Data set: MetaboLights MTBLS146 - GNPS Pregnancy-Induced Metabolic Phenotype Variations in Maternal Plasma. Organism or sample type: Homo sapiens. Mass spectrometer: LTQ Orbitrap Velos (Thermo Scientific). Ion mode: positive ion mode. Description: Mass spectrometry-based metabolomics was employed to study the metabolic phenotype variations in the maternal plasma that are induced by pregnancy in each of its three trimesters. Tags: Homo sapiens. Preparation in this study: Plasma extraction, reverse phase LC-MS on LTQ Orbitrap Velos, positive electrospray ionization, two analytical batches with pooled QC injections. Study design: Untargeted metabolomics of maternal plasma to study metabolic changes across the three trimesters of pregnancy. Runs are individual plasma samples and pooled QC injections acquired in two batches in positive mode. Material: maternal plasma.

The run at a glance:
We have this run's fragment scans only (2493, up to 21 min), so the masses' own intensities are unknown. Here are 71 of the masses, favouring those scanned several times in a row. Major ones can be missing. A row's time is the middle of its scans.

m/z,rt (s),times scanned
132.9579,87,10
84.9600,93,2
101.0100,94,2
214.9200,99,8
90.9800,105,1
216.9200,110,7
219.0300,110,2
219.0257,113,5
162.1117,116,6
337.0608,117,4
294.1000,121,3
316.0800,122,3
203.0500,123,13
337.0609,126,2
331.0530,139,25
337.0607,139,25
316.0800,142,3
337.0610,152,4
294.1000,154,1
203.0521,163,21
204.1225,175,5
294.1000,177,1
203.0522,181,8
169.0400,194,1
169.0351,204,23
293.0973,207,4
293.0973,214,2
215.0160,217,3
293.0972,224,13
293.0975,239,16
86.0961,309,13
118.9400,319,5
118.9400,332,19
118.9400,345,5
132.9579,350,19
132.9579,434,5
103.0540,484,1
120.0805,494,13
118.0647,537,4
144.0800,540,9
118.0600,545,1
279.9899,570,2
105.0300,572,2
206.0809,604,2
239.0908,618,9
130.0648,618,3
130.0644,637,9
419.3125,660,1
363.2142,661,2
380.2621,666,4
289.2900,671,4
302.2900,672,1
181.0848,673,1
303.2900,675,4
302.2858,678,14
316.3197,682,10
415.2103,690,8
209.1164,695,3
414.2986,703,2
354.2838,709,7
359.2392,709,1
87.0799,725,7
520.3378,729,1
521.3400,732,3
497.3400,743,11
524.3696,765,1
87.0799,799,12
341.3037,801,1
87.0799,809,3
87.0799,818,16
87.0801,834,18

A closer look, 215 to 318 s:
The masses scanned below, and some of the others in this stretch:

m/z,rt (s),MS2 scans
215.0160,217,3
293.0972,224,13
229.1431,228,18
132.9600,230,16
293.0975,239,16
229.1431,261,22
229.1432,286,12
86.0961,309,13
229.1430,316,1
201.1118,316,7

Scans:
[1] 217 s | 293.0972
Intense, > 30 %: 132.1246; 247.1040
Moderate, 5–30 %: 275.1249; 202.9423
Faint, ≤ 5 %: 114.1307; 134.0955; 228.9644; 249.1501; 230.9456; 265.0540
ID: Likely metal adduct ion. A better scan would help confirm this.

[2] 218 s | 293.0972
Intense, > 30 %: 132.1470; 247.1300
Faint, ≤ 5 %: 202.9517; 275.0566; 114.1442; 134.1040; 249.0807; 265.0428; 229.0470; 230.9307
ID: Ion formula probably C10H17N2O8+. Another ion of the same compound would help confirm this. Much of the strong signal is not assigned to this ion.

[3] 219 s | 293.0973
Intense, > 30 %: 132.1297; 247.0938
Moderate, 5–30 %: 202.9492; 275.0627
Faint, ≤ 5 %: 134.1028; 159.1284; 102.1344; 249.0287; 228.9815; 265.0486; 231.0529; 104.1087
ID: Ion formula probably C10H17N2O8+. Another ion of the same compound would help confirm this. Much of the strong signal is not assigned to this ion.

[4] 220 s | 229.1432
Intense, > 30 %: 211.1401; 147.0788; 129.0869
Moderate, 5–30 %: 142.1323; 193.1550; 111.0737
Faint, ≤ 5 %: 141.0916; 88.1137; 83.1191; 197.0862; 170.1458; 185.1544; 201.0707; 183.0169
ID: Ion formula probably C12H21O4+. Much of the strong signal is not assigned to this ion.

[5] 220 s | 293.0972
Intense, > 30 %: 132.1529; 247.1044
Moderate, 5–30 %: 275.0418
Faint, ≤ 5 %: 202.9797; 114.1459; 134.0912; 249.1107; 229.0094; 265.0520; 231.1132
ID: Likely metal adduct ion. A better scan would help confirm this.

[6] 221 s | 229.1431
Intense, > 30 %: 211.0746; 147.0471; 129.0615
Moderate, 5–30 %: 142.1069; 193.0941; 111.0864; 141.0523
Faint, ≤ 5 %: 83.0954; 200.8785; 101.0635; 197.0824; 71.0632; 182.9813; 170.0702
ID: Ion formula probably C12H21O4+. A better scan would help confirm this. Much of the strong signal is not assigned to this ion.

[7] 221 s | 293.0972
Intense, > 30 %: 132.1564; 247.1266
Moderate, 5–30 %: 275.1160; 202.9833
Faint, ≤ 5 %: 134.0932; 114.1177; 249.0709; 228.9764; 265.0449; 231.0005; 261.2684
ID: Ion formula probably C10H17N2O8+. Another ion of the same compound would help confirm this. Much of the strong signal is not assigned to this ion.

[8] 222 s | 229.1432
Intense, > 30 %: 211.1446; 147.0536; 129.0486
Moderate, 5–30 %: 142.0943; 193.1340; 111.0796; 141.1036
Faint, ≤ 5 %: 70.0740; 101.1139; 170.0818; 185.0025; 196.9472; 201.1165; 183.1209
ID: Ion formula probably C12H21O4+. A better scan would help confirm this. Much of the strong signal is not assigned to this ion.

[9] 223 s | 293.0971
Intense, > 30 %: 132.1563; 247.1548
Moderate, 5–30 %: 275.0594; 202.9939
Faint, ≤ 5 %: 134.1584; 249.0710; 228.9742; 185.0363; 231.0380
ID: Ion formula probably C10H17N2O8+. Another ion of the same compound would help confirm this. Much of the strong signal is not assigned to this ion.

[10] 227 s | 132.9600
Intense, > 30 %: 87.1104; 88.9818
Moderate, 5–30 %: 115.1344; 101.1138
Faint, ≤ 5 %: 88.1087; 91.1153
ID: Likely inorganic or metal-containing ion. A better scan would help confirm this.

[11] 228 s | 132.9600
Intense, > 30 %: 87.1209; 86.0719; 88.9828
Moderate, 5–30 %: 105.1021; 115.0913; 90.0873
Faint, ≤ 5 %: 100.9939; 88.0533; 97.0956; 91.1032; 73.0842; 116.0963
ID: Likely inorganic or metal-containing ion. A better scan would help confirm this.

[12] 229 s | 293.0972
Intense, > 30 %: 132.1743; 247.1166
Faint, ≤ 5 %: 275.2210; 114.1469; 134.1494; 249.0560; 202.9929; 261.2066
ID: Likely metal adduct ion. A better scan would help confirm this.

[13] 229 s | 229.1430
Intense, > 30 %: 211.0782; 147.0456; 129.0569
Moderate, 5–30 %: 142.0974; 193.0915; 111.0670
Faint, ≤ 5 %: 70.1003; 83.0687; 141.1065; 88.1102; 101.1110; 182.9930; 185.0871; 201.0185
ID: Ion formula probably C12H21O4+. A better scan would help confirm this. Much of the strong signal is not assigned to this ion.

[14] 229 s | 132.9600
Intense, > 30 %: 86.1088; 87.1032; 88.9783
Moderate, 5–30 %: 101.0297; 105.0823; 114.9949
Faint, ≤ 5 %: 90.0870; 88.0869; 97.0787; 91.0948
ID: Likely inorganic or metal-containing ion. A better scan would help confirm this.

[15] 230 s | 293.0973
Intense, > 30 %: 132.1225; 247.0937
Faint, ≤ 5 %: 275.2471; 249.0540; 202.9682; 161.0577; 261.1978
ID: Ion formula probably C10H17N2O8+. Another ion of the same compound would help confirm this. Much of the strong signal is not assigned to this ion.

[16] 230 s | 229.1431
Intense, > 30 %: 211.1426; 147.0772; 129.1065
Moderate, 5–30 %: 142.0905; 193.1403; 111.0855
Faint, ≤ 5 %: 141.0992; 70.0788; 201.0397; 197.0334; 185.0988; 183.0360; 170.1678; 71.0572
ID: Ion formula probably C12H21O4+. A better scan would help confirm this. Much of the strong signal is not assigned to this ion.

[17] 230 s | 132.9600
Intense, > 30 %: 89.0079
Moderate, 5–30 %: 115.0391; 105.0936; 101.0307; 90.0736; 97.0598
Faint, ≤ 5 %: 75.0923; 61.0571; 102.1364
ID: Likely inorganic or metal-containing ion. A better scan would help confirm this.

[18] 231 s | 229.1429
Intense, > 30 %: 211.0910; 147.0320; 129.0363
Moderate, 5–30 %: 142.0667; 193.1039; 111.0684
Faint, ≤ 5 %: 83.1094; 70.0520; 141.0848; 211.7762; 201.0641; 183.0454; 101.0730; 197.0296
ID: Ion formula probably C12H21O4+. A better scan would help confirm this. Much of the strong signal is not assigned to this ion.

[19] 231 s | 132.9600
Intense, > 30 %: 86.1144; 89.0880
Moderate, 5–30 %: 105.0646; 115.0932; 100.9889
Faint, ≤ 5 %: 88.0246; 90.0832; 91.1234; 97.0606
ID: Likely inorganic or metal-containing ion. A better scan would help confirm this.

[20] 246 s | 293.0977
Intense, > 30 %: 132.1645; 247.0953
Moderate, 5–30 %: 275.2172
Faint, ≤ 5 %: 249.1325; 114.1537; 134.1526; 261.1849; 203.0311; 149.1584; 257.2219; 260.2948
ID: Ion formula probably C10H17N2O8+. Another ion of the same compound would help confirm this. Much of the strong signal is not assigned to this ion.

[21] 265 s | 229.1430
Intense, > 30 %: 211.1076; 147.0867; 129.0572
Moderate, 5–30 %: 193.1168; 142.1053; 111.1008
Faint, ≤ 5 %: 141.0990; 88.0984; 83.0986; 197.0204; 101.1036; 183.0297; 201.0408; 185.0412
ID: Ion formula probably C12H21O4+. A better scan would help confirm this. Much of the strong signal is not assigned to this ion.

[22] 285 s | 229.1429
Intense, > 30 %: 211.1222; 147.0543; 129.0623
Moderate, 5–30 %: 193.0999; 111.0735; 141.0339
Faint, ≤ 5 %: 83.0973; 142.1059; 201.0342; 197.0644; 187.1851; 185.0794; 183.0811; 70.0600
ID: Ion formula probably C12H21O4+. A better scan would help confirm this. Much of the strong signal is not assigned to this ion.

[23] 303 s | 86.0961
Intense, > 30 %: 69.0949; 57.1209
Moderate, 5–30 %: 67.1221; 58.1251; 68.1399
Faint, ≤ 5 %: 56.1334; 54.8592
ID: Ion formula probably C5H12N+. A better scan would help confirm this. Much of the strong signal is not assigned to this ion.

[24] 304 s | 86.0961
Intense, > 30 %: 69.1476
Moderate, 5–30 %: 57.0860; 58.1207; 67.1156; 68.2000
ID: Composition C5H12N+; not identified further. A better scan would help confirm this. Much of the strong signal is not assigned to this ion.

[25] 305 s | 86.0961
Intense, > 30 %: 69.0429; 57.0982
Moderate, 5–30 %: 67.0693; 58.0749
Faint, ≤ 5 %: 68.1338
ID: Composition C5H12N+; not identified further. A better scan would help confirm this. Much of the strong signal is not assigned to this ion.

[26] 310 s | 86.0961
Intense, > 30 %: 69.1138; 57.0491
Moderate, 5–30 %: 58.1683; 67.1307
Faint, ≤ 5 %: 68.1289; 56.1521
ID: Composition C5H12N+; not identified further. A better scan would help confirm this. Much of the strong signal is not assigned to this ion.

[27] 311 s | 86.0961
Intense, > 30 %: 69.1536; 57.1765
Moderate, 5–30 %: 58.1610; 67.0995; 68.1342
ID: Ion formula probably C5H12N+. A better scan would help confirm this. Much of the strong signal is not assigned to this ion.

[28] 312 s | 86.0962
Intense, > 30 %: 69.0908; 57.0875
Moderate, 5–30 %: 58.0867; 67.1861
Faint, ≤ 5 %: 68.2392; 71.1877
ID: Ion formula probably C5H12N+. A better scan would help confirm this. Much of the strong signal is not assigned to this ion.

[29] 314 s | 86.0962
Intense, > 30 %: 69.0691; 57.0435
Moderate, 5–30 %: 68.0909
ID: Ion formula probably C5H12N+. A better scan would help confirm this.
Peak formulas, by exact mass: 69.0691 C5H9+ (loss of NH3)

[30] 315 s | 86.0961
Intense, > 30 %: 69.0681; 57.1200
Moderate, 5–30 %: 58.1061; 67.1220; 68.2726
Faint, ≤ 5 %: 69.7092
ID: Ion formula probably C5H12N+. A better scan would help confirm this.

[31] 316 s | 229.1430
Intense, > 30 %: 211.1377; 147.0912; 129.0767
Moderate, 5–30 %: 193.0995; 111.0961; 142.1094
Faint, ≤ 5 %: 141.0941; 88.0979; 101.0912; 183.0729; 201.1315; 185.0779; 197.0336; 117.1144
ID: Ion formula probably C12H21O4+. A better scan would help confirm this. Much of the strong signal is not assigned to this ion.

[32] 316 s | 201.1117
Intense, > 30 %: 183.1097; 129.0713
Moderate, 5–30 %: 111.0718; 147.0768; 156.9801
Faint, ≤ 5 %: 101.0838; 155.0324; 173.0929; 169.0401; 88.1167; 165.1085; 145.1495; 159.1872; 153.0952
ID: Ion formula probably C10H17O4+. A better scan would help confirm this. Much of the strong signal is not assigned to this ion.

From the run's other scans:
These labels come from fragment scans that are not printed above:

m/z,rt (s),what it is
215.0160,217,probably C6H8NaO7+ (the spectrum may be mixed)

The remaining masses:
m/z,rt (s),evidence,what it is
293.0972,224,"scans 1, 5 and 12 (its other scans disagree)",probably a metal adduct ion
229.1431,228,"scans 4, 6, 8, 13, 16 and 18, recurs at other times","tentatively C12H21O4+ (the spectrum may be mixed) (perhaps background, or a peak's tail)"
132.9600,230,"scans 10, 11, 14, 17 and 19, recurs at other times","probably an inorganic or metal-containing ion (perhaps background, or a peak's tail)"
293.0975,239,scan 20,tentatively C10H17N2O8+ (the spectrum may be mixed)
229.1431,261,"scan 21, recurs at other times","tentatively C12H21O4+ (the spectrum may be mixed) (perhaps background, or a peak's tail)"
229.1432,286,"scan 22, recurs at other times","tentatively C12H21O4+ (the spectrum may be mixed) (perhaps background, or a peak's tail)"
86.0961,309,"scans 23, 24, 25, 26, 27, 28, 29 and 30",tentatively C5H12N+ (the spectrum may be mixed)
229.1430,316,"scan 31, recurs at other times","tentatively C12H21O4+ (the spectrum may be mixed) (perhaps background, or a peak's tail)"
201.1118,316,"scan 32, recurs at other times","tentatively C10H17O4+ (the spectrum may be mixed) (perhaps background, or a peak's tail)"